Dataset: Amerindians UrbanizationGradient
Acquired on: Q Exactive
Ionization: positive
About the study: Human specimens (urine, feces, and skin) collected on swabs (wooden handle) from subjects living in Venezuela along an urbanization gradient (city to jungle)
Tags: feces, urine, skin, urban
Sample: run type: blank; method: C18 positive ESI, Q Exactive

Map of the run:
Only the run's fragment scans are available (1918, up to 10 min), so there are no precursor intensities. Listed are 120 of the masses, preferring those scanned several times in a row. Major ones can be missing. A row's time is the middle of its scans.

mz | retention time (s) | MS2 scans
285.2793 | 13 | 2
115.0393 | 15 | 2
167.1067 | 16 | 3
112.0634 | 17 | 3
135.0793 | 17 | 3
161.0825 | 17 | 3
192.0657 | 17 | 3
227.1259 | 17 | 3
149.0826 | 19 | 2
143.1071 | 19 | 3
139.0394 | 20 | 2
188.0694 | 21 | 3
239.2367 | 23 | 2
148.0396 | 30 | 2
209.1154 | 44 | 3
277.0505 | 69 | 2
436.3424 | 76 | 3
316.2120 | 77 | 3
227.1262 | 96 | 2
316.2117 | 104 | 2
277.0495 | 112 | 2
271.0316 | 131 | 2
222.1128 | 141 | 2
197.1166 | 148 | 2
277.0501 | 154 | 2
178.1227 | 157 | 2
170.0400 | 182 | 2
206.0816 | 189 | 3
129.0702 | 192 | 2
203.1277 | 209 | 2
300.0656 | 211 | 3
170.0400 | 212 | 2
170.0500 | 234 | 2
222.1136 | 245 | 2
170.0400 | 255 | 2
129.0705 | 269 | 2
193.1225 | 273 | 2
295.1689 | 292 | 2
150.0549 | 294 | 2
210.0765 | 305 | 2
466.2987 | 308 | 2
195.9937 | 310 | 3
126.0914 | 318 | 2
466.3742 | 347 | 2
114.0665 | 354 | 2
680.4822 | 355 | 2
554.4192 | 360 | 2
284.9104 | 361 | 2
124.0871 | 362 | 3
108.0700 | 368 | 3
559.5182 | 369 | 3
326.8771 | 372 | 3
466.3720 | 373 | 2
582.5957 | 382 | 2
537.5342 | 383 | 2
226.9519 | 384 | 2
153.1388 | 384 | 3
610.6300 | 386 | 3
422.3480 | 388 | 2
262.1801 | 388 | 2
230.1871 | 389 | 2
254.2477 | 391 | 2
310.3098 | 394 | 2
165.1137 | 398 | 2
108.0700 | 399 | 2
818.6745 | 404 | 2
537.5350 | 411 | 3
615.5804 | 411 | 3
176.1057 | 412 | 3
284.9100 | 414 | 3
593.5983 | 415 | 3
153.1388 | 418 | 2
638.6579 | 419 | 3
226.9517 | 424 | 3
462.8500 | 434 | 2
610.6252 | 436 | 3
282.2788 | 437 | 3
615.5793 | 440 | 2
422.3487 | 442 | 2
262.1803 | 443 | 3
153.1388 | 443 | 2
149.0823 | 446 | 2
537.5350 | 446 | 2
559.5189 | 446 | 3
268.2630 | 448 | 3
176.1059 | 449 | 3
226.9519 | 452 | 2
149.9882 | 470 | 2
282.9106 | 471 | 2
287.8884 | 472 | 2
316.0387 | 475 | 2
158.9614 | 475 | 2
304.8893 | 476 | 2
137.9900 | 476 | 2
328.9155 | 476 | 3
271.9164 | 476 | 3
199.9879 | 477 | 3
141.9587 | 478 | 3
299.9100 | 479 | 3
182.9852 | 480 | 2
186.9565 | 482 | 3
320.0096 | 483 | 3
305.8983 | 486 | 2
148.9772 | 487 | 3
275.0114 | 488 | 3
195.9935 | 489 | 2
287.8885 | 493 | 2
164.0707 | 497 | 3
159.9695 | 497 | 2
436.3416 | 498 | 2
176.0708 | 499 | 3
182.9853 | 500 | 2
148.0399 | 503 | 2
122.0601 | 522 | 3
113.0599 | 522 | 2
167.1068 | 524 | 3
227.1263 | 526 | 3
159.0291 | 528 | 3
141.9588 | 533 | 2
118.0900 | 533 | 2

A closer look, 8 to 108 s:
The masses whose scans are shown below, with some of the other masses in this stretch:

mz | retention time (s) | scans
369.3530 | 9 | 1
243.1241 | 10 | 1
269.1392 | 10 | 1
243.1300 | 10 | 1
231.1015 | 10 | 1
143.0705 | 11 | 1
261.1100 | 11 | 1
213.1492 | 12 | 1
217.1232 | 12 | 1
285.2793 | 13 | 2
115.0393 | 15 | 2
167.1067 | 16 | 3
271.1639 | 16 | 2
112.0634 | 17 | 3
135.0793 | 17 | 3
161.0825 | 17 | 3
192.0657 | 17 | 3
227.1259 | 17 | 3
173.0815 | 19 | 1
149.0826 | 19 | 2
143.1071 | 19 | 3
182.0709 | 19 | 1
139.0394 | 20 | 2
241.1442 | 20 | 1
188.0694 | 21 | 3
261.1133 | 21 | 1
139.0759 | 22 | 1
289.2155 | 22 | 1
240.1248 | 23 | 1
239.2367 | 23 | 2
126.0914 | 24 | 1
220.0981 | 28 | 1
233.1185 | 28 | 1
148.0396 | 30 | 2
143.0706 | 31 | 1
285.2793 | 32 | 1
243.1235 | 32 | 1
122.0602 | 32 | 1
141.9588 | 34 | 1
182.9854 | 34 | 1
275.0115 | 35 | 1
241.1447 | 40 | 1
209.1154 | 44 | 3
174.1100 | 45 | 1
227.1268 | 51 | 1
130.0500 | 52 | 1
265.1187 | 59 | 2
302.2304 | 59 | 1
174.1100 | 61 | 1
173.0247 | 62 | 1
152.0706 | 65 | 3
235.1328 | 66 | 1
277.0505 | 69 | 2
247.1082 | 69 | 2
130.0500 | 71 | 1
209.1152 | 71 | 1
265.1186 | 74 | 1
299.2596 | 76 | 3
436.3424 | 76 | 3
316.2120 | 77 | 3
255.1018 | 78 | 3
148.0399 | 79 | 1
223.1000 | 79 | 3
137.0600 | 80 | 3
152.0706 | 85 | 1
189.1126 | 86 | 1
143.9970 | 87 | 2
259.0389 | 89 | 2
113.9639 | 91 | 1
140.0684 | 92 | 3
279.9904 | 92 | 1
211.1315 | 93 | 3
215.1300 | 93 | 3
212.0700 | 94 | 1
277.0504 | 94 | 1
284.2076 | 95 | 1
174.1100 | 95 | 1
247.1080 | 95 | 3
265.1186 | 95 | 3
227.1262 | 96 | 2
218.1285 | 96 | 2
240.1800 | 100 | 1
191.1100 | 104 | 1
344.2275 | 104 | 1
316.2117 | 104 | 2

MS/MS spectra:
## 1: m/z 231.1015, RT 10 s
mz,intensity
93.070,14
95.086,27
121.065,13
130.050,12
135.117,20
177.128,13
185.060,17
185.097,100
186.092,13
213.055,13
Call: Formula only (level 4): C14H14O3, [M+H]+.
Peaks:
  93.070 C7H9+ (loss of C7H6O3)
  95.086 C7H11+ (loss of C7H4O3)
  121.065 C8H9O+ (loss of C6H6O2)
  185.060 C12H9O2+ (loss of C2H6O)
  185.097 C13H13O+ (loss of CH2O2)

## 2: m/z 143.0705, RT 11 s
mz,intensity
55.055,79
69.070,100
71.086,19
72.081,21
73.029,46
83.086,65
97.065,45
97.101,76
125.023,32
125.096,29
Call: Ion formula C7H11O3+; adduct and structure open. Confidence 1.00.
Peaks:
  55.055 C4H7+ (loss of C3H4O3)
  69.070 C5H9+ (loss of C2H2O3)
  71.086 C5H11+ (loss of C2O3)
  73.029 C3H5O2+ (loss of C4H6O)
  97.065 C6H9O+ (loss of CH2O2)

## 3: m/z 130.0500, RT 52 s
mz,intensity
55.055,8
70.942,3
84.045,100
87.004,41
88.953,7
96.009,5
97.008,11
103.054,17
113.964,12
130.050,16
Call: Ion formula C5H8NO3+; adduct and structure open. Confidence 0.97. Likely class: Carboxylic acids and derivatives. Possibly formed in the source.
Peaks:
  55.055 C4H7+ (loss of CHNO3)
  84.045 C4H6NO+ (loss of CH2O2)
  130.050 precursor

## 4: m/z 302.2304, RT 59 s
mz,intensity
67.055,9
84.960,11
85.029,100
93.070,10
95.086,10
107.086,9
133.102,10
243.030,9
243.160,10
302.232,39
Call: By mass alone: 95.086 C7H11+, 93.070 C7H9+, 85.029 C4H5O2+, 67.055 C5H7+. No confident formula. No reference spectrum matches.

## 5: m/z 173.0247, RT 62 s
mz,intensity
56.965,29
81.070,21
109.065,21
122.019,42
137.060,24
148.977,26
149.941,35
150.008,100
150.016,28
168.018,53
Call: No confident formula. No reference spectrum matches.

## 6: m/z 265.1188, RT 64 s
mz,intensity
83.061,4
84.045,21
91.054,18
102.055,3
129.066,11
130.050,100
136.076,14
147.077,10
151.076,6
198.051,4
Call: [M+H]+ of Phenylacetylglutamine (C13H16N2O4); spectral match. NC(=O)CCC(NC(=O)Cc1ccccc1)C(=O)O.
Peaks:
  83.061 C4H7N2+ (loss of C9H10O4)
  84.045 C4H6NO+ (loss of C9H11NO3)
  91.054 C7H7+ benzyl/tropylium
  102.055 C4H8NO2+ (loss of C9H9NO2)
  129.066 C5H9N2O2+ (loss of C8H8O2)
  130.050 C5H8NO3+ from *C(CCC(N)=O)C(=O)O
  136.076 C8H10NO+ from *NC(=O)Cc1ccccc1
  147.077 C5H11N2O3+ from *NC(CCC(N)=O)C(=O)O

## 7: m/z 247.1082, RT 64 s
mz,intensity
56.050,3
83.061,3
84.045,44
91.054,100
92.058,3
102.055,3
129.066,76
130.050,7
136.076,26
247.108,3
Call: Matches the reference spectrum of Antineoplaston A10. Formula C13H14N2O3, ion [M+H]+, structure N1C(=O)CCC(NC(=O)Cc2ccccc2)C1=O. Isomers are not excluded.
Peaks:
  56.050 C3H6N+ (loss of C10H9NO3)
  83.061 C4H7N2+ (loss of C9H8O3)
  84.045 C4H6NO+ (loss of C9H9NO2)
  91.054 C7H7+ benzyl/tropylium
  129.066 C5H9N2O2+ from *NC1CCC(=O)NC1=O
  136.076 C8H10NO+ from *NC(=O)Cc1ccccc1
  247.108 precursor

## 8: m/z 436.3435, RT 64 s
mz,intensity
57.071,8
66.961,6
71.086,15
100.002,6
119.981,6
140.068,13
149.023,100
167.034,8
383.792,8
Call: C26H46NO4+; most likely C26H42O4 as [M+NH4]+. No structure assigned. Confidence 0.90. Likely class: Benzene and substituted derivatives.
Ranked candidates for C26H42O4 [M+NH4]+:
  Dinonyl phthalate, CCCCCCCCCOC(=O)c1ccccc1C(=O)OCCCCCCCCC: 11%
  Octyl decyl phthalate, CCCCCCCCCCOC(=O)c1ccccc1C(=O)OCCCCCCCC: 5%
  1-O-heptyl 2-O-undecyl benzene-1,2-dicarboxylate, CCCCCCCCCCCOC(=O)c1ccccc1C(=O)OCCCCCCC: 4%
  bis(2-ethylheptyl) benzene-1,2-dicarboxylate, CCCCCC(CC)COC(=O)c1ccccc1C(=O)OCC(CC)CCCCC: 3%
  not listed: 77%
Peaks:
  57.071 C4H9+
  71.086 C5H11+
  149.023 C8H5O3+
  167.034 C8H7O4+

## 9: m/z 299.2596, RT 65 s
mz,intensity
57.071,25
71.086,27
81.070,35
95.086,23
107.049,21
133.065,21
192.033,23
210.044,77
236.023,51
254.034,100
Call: C18H35O3+; most likely C18H34O3 as [M+H]+. No structure assigned. Much of the strong signal is not assigned to this ion.

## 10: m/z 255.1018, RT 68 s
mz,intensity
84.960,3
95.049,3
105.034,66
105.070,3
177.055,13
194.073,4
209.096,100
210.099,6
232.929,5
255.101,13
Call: Formula C16H14O3, ion [M+H]+. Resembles Ketoprofen (CC(C(=O)O)c1cccc(C(=O)c2ccccc2)c1) but not peak for peak; possibly an isomer. (Benzene and substituted derivatives).
Peaks:
  105.034 C7H5O+ (loss of C9H10O2)
  177.055 C10H9O3+ (loss of C6H6)
  209.096 C15H13O+ (loss of CH2O2)
  255.101 precursor

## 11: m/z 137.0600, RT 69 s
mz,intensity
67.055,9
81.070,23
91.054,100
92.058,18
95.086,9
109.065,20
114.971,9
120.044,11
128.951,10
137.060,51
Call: Ion formula C8H9O2+; adduct and structure open. Possibly formed in the source. Confidence 1.00.
Peaks:
  67.055 C5H7+ (loss of C3H2O2)
  81.070 C6H9+ (loss of C2O2)
  91.054 C7H7+ (loss of CH2O2)
  109.065 C7H9O+ (loss of CO)
  137.060 precursor

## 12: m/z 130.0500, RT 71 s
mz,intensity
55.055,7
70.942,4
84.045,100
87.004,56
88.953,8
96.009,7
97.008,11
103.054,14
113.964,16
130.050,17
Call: Ion formula C5H8NO3+; adduct and structure open. Confidence 0.97. Likely class: Carboxylic acids and derivatives. Possibly formed in the source.
Peaks:
  55.055 C4H7+ (loss of CHNO3)
  84.045 C4H6NO+ (loss of CH2O2)
  130.050 precursor

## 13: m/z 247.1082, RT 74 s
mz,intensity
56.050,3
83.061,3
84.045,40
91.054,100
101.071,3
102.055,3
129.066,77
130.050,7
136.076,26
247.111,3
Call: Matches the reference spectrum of Antineoplaston A10. Formula C13H14N2O3, ion [M+H]+, structure O=C1CCC(NC(=O)Cc2ccccc2)C(=O)N1.
Peaks:
  56.050 C3H6N+ (loss of C10H9NO3)
  83.061 C4H7N2+ (loss of C9H8O3)
  84.045 C4H6NO+ (loss of C9H9NO2)
  91.054 C7H7+ benzyl/tropylium
  101.071 C4H9N2O+ (loss of C9H6O2)
  129.066 C5H9N2O2+ from *NC1CCC(=O)NC1=O
  136.076 C8H10NO+ from *NC(=O)Cc1ccccc1
  247.111 precursor

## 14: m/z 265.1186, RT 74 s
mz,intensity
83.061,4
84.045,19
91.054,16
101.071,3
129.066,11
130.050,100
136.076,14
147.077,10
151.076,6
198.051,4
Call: Neutral formula C13H16N2O4 ([M+H]+); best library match Phenylacetylglutamine, SMILES NC(=O)CCC(NC(=O)Cc1ccccc1)C(=O)O. A positional isomer or stereoisomer could give the same spectrum.
Peaks:
  83.061 C4H7N2+ (loss of C9H10O4)
  84.045 C4H6NO+ (loss of C9H11NO3)
  91.054 C7H7+ benzyl/tropylium
  101.071 C4H9N2O+ (loss of C9H8O3)
  129.066 C5H9N2O2+ (loss of C8H8O2)
  130.050 C5H8NO3+ from *C(CCC(N)=O)C(=O)O
  136.076 C8H10NO+ from *NC(=O)Cc1ccccc1
  147.077 C5H11N2O3+ from *NC(CCC(N)=O)C(=O)O

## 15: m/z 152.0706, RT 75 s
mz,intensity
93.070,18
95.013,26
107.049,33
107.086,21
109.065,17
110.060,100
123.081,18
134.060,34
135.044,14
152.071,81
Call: Ion formula C8H10NO2+; adduct and structure open. Confidence 1.00.
Peaks:
  93.070 C7H9+ (loss of CHNO2)
  95.013 C5H3O2+ (loss of C3H7N)
  107.049 C7H7O+ (loss of CH3NO)
  109.065 C7H9O+ (loss of HNCO)
  110.060 C6H8NO+ (loss of C2H2O)
  134.060 C8H8NO+ (loss of H2O)
  135.044 C8H7O2+ (loss of NH3)
  152.071 precursor

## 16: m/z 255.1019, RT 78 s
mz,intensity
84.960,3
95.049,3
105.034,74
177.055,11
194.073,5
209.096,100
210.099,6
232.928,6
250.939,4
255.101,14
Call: Level 2: Ketoprofen | C16H14O3 | [M+H]+ | CC(C(=O)O)c1cccc(C(=O)c2ccccc2)c1.
Peaks:
  105.034 C7H5O+ benzoyl
  177.055 C10H9O3+ from *C(=O)c1cccc(C(C)C(=O)O)c1
  209.096 C15H13O+ (loss of CH2O2)
  255.101 precursor

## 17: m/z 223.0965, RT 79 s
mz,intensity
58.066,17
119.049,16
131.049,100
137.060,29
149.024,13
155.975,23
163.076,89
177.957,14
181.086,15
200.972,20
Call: C12H15O4+; most likely C12H14O4 as [M+H]+. No structure assigned. Confidence 0.99.
Ranked candidates for C12H14O4 [M+H]+:
  coniferyl acetate, COc1cc(C=CCOC(C)=O)ccc1O: 13%
  not listed: 87%
Peaks:
  119.049 C8H7O+ (loss of C4H8O3)
  131.049 C9H7O+ (loss of C3H8O3)
  137.060 C8H9O2+ (loss of C4H6O2)
  149.024 C8H5O3+ (loss of C4H10O)
  163.076 C10H11O2+ (loss of C2H4O2)
  181.086 C10H13O3+ (loss of C2H2O)

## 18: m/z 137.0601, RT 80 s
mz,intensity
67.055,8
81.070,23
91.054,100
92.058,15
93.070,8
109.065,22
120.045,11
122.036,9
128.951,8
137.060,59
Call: Ion formula C8H9O2+; adduct and structure open. Possibly formed in the source. Confidence 1.00.
Peaks:
  67.055 C5H7+ (loss of C3H2O2)
  81.070 C6H9+ (loss of C2O2)
  91.054 C7H7+ (loss of CH2O2)
  93.070 C7H9+ (loss of CO2)
  109.065 C7H9O+ (loss of CO)
  137.060 precursor

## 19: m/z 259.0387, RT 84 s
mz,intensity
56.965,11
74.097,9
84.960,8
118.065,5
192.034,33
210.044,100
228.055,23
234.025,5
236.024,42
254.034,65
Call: Reads as metal adduct ion. Confidence 0.66.

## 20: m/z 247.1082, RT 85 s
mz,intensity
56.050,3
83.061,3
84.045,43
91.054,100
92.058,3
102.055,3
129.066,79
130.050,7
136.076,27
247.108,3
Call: Antineoplaston A10, C13H14N2O3, [M+H]+, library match (level 2). SMILES O=C1CCC(NC(=O)Cc2ccccc2)C(=O)N1. Belongs to Organic acids and derivatives > Carboxylic acids and derivatives.
Peaks:
  56.050 C3H6N+ (loss of C10H9NO3)
  83.061 C4H7N2+ (loss of C9H8O3)
  84.045 C4H6NO+ (loss of C9H9NO2)
  91.054 C7H7+ benzyl/tropylium
  129.066 C5H9N2O2+ from *NC1CCC(=O)NC1=O
  136.076 C8H10NO+ from *NC(=O)Cc1ccccc1
  247.108 precursor

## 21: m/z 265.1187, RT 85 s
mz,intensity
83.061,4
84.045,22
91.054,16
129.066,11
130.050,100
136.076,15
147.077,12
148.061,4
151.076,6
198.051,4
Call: Neutral formula C13H16N2O4 ([M+H]+); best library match Phenylacetylglutamine, SMILES NC(=O)CCC(NC(=O)Cc1ccccc1)C(=O)O. Belongs to Organic acids and derivatives > Carboxylic acids and derivatives.
Peaks:
  83.061 C4H7N2+ (loss of C9H10O4)
  84.045 C4H6NO+ (loss of C9H11NO3)
  91.054 C7H7+ benzyl/tropylium
  129.066 C5H9N2O2+ (loss of C8H8O2)
  130.050 C5H8NO3+ from *C(CCC(N)=O)C(=O)O
  136.076 C8H10NO+ from *NC(=O)Cc1ccccc1
  147.077 C5H11N2O3+ from *NC(CCC(N)=O)C(=O)O

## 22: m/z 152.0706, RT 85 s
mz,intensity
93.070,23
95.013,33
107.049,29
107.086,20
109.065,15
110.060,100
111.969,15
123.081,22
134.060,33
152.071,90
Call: Ion formula C8H10NO2+; adduct and structure open. Confidence 1.00.
Peaks:
  93.070 C7H9+ (loss of CHNO2)
  95.013 C5H3O2+ (loss of C3H7N)
  107.049 C7H7O+ (loss of CH3NO)
  109.065 C7H9O+ (loss of HNCO)
  110.060 C6H8NO+ (loss of C2H2O)
  134.060 C8H8NO+ (loss of H2O)
  152.071 precursor

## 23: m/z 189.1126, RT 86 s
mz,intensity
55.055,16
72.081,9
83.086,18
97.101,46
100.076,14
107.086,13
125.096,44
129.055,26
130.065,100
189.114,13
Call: C9H17O4+; most likely C9H16O4 as [M+H]+. No structure assigned. Confidence 0.98.
Peaks:
  55.055 C4H7+ (loss of C5H10O4)
  83.086 C6H11+ (loss of C3H6O4)
  97.101 C7H13+ (loss of C2H4O4)
  107.086 C8H11+
  125.096 C8H13O+ (loss of CH2O2 + H2O)
  129.055 C6H9O3+ (loss of C3H8O)
  189.114 precursor

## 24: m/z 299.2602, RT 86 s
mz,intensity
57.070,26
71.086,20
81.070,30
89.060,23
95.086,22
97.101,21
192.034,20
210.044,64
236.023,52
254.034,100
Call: C18H35O3+; most likely C18H34O3 as [M+H]+. No structure assigned. Much of the strong signal is not assigned to this ion.

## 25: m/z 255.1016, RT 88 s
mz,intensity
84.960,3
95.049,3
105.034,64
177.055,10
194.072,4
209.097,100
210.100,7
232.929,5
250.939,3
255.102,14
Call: [M+H]+ of Ketoprofen (C16H14O3); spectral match. C(C)(C(=O)O)c1cccc(C(=O)c2ccccc2)c1.
Peaks:
  105.034 C7H5O+ benzoyl
  177.055 C10H9O3+ from *C(=O)c1cccc(C(C)C(=O)O)c1
  209.097 C15H13O+ (loss of CH2O2)
  255.102 precursor

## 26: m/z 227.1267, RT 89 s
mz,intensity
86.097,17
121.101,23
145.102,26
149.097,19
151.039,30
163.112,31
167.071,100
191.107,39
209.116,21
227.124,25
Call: Precursor loses H2O to 209.116, 2 H2O to 191.107. By mass alone: 163.112 C11H15O+, 149.097 C10H13O+, 121.101 C9H13+, 86.097 C5H12N+. Often a marker: 86.097 (leucine or isoleucine immonium); isomers are possible. No confident formula. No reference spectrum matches.

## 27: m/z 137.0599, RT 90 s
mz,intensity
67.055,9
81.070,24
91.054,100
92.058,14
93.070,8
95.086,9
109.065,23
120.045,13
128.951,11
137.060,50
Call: Ion formula C8H9O2+; adduct and structure open. Possibly formed in the source. Confidence 1.00.
Peaks:
  67.055 C5H7+ (loss of C3H2O2)
  81.070 C6H9+ (loss of C2O2)
  91.054 C7H7+ (loss of CH2O2)
  93.070 C7H9+ (loss of CO2)
  109.065 C7H9O+ (loss of CO)
  137.060 precursor

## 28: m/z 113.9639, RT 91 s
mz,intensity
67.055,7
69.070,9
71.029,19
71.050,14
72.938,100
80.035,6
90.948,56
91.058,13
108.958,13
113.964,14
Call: Probably not a sample metabolite as such: iron adduct ion, FeC2H4NO+. Confidence 0.97.

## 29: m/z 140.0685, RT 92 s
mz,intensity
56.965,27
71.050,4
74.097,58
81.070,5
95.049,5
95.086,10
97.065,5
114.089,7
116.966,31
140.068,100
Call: Best ion formula, uncertain: C5H11NNaO2+. This spectrum alone may not be enough to confirm it.

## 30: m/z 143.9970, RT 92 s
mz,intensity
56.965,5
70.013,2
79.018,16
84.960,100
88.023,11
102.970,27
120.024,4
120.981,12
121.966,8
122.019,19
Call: Reads as inorganic or metal-containing ion. This scan alone may not settle the call. Confidence 0.78.

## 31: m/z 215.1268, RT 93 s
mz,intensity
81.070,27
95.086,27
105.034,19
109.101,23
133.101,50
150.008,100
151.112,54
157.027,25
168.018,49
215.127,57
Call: C11H19O4+; most likely C11H18O4 as [M+H]+. No structure assigned. This scan alone may not settle the call. Confidence 0.72.
Peaks:
  81.070 C6H9+ (loss of C5H10O4)
  95.086 C7H11+ (loss of C4H8O4)
  105.034 C7H5O+
  109.101 C8H13+ (loss of C3H6O4)
  133.101 C10H13+
  151.112 C10H15O+ (loss of CH2O2 + H2O)
  215.127 precursor

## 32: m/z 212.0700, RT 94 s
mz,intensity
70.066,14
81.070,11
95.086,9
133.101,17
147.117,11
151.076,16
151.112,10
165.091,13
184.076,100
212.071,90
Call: Precursor loses CO to 184.076. By mass alone: 133.101 C10H13+, 81.070 C6H9+, 70.066 C4H8N+. Formula candidates: C13H10NO2+ 0.34. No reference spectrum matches.

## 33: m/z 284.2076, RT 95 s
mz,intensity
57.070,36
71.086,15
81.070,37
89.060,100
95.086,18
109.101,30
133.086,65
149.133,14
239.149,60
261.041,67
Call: C12H30NO6+; most likely C12H26O6 as [M+NH4]+. No structure assigned. Confidence 0.84. Likely class: Organooxygen compounds. This scan alone may not settle the call.
Ranked candidates for C12H26O6 [M+NH4]+:
  3,6,9,12,15-Pentaoxaheptadecan-1-ol, CCOCCOCCOCCOCCOCCO: 44%
  not listed: 56%
Peaks:
  57.070 C4H9+
  71.086 C5H11+
  81.070 C6H9+
  89.060 C4H9O2+
  95.086 C7H11+
  109.101 C8H13+
  133.086 C6H13O3+
  149.133 C11H17+
  239.149 C10H23O6+ (loss of C2H7N)

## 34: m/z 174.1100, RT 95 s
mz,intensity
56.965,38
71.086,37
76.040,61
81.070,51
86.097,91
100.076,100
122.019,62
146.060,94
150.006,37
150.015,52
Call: By mass alone: 100.076 C5H10NO+. No confident formula. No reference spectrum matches.

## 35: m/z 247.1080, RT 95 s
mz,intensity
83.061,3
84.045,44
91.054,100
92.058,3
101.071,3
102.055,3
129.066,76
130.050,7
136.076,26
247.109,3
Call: Neutral formula C13H14N2O3 ([M+H]+); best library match Antineoplaston A10, SMILES O=C1CCC(NC(=O)Cc2ccccc2)C(=O)N1. Stereochemistry is not determined.
Peaks:
  83.061 C4H7N2+ (loss of C9H8O3)
  84.045 C4H6NO+ (loss of C9H9NO2)
  91.054 C7H7+ benzyl/tropylium
  101.071 C4H9N2O+ (loss of C9H6O2)
  129.066 C5H9N2O2+ from *NC1CCC(=O)NC1=O
  136.076 C8H10NO+ from *NC(=O)Cc1ccccc1
  247.109 precursor

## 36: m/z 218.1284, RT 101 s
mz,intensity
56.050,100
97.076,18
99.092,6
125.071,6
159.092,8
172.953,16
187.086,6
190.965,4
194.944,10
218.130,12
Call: Likely Noramidopyrine, CNc1c(C)n(C)n(-c2ccccc2)c1=O (C12H15N3O, [M+H]+). Confidence 0.89. Likely class: Azoles.
Ranked candidates for C12H15N3O [M+H]+:
  Noramidopyrine, CNc1c(C)n(C)n(-c2ccccc2)c1=O: 89%
  not listed: 11%
Peaks:
  56.050 C3H6N+ (loss of C9H10N2O)
  97.076 C5H9N2+ (loss of C7H7NO)
  99.092 C5H11N2+ (loss of C7H5NO)
  125.071 C6H9N2O+ (loss of C6H7N)
  159.092 C10H11N2+ (loss of C2H5NO)
  187.086 C11H11N2O+ (loss of CH5N)
  218.130 precursor

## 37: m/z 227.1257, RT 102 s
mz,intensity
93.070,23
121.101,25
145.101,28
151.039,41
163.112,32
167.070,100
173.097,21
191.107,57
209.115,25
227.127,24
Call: Ion formula C12H19O4+; adduct and structure open. Confidence 0.92.
Peaks:
  93.070 C7H9+ (loss of C5H10O4)
  121.101 C9H13+ (loss of C3H6O4)
  145.101 C11H13+
  163.112 C11H15O+ (loss of CH2O2 + H2O)
  167.070 C9H11O3+ (loss of C3H8O)
  173.097 C12H13O+ (loss of 3 H2O)
  191.107 C12H15O2+ (loss of 2 H2O)
  227.127 precursor

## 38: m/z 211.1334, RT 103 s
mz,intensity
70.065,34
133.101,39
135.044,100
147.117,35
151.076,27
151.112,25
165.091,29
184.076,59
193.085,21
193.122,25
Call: Precursor loses H2O to 193.122, C2H6O to 165.091, C2H4O2 to 151.112, CH2O2 + H2O to 147.117. By mass alone: 151.112 C10H15O+, 147.117 C11H15+, 133.101 C10H13+. No confident formula. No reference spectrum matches.

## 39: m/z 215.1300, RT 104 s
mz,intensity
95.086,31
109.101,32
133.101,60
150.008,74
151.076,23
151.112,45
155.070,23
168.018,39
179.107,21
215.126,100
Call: By mass alone: 109.101 C8H13+, 95.086 C7H11+. No confident formula. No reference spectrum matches.

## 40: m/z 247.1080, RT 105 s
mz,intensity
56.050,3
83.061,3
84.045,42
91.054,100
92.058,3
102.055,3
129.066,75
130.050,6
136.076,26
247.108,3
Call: C13H14N2O3, seen as [M+H]+. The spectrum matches Antineoplaston A10, O=C1CCC(NC(=O)Cc2ccccc2)C(=O)N1 (MSI level 2). Stereochemistry is not determined. Compound class: Organic acids and derivatives / Carboxylic acids and derivatives.
Peaks:
  56.050 C3H6N+ (loss of C10H9NO3)
  83.061 C4H7N2+ (loss of C9H8O3)
  84.045 C4H6NO+ (loss of C9H9NO2)
  91.054 C7H7+ benzyl/tropylium
  129.066 C5H9N2O2+ from *NC1CCC(=O)NC1=O
  136.076 C8H10NO+ from *NC(=O)Cc1ccccc1
  247.108 precursor

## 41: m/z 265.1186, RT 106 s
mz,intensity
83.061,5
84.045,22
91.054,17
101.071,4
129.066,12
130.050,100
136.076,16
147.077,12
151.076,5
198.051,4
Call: C13H16N2O4, seen as [M+H]+. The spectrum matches Phenylacetylglutamine, C(CC(NC(=O)Cc1ccccc1)C(=O)O)C(N)=O (MSI level 2). Belongs to Organic acids and derivatives / Carboxylic acids and derivatives.
Peaks:
  83.061 C4H7N2+ (loss of C9H10O4)
  84.045 C4H6NO+ (loss of C9H11NO3)
  91.054 C7H7+ benzyl/tropylium
  101.071 C4H9N2O+ (loss of C9H8O3)
  129.066 C5H9N2O2+ (loss of C8H8O2)
  130.050 C5H8NO3+ from *C(CCC(N)=O)C(=O)O
  136.076 C8H10NO+ from *NC(=O)Cc1ccccc1
  147.077 C5H11N2O3+ from *NC(CCC(N)=O)C(=O)O

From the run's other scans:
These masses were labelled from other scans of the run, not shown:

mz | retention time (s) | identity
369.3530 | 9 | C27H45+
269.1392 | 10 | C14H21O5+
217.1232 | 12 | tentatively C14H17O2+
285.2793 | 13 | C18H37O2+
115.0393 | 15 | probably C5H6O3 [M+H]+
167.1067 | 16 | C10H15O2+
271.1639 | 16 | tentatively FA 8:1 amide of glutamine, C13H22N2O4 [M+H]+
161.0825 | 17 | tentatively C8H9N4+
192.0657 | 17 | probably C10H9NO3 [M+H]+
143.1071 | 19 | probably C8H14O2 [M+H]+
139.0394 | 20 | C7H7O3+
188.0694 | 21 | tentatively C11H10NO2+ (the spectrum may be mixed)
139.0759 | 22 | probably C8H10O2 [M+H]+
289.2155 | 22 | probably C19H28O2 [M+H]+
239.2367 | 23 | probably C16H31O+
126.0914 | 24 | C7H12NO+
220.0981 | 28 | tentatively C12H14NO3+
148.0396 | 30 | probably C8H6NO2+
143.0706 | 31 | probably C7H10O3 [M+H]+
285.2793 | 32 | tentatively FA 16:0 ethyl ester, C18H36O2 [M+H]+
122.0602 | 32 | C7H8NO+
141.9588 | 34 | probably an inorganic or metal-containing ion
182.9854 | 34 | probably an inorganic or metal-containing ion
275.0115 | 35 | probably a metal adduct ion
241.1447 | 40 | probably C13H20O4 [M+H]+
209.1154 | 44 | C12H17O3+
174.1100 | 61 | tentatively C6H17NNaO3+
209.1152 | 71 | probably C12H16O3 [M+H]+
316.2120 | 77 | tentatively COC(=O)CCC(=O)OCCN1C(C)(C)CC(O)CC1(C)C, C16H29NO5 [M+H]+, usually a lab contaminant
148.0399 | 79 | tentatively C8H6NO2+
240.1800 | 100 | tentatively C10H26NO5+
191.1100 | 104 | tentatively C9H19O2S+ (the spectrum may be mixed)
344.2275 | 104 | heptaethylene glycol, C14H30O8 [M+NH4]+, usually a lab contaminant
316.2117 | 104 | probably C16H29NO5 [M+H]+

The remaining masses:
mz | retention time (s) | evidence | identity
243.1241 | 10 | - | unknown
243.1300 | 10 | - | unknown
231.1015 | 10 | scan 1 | probably C14H14O3 [M+H]+
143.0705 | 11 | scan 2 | C7H11O3+
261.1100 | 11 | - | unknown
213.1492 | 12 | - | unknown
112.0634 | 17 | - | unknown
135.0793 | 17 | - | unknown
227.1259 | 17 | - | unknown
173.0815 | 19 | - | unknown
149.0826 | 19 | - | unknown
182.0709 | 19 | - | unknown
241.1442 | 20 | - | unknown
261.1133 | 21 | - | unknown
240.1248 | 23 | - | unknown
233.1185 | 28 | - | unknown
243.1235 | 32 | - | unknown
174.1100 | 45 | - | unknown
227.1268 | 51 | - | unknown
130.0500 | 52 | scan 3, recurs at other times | C5H8NO3+ (perhaps background, or a peak's tail)
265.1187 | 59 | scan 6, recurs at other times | putatively Phenylacetylglutamine, C13H16N2O4 [M+H]+ (perhaps background, or a peak's tail)
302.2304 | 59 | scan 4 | unknown
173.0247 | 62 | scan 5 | unknown
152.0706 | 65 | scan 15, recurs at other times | C8H10NO2+ (perhaps background, or a peak's tail)
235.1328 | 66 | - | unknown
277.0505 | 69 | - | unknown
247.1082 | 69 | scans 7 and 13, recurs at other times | putatively Antineoplaston A10, C13H14N2O3 [M+H]+ (perhaps background, or a peak's tail)
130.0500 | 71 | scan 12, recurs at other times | C5H8NO3+ (perhaps background, or a peak's tail)
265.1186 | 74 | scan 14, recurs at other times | putatively Phenylacetylglutamine, C13H16N2O4 [M+H]+ (perhaps background, or a peak's tail)
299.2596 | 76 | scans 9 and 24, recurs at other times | probably C18H34O3 [M+H]+ (the spectrum may be mixed) (perhaps background, or a peak's tail)
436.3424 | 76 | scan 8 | probably C26H42O4 [M+NH4]+
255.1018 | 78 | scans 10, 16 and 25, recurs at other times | putatively Ketoprofen, C16H14O3 [M+H]+ (perhaps background, or a peak's tail)
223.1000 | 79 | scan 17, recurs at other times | probably C12H14O4 [M+H]+ (perhaps background, or a peak's tail)
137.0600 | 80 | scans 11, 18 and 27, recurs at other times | C8H9O2+ (perhaps background, or a peak's tail)
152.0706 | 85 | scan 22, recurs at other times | C8H10NO2+ (perhaps background, or a peak's tail)
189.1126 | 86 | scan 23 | probably C9H16O4 [M+H]+
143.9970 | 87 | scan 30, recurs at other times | probably an inorganic or metal-containing ion (perhaps background, or a peak's tail)
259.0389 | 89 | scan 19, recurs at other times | probably a metal adduct ion (perhaps background, or a peak's tail)
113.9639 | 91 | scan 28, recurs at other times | probably an iron adduct ion (perhaps background, or a peak's tail)
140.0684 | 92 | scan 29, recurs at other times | tentatively C5H11NNaO2+ (perhaps background, or a peak's tail)
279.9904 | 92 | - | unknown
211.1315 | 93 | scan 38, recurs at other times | unknown (perhaps background, or a peak's tail)
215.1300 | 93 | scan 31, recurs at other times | probably C11H18O4 [M+H]+ (perhaps background, or a peak's tail)
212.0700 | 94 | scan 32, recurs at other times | unknown (perhaps background, or a peak's tail)
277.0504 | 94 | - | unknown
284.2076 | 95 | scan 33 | probably C12H26O6 [M+NH4]+
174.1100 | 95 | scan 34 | unknown
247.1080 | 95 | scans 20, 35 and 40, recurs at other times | putatively Antineoplaston A10, C13H14N2O3 [M+H]+ (perhaps background, or a peak's tail)
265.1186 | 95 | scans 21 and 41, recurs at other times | putatively Phenylacetylglutamine, C13H16N2O4 [M+H]+ (perhaps background, or a peak's tail)
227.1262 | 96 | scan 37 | C12H19O4+
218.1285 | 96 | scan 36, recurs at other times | likely Noramidopyrine, C12H15N3O [M+H]+ (perhaps background, or a peak's tail)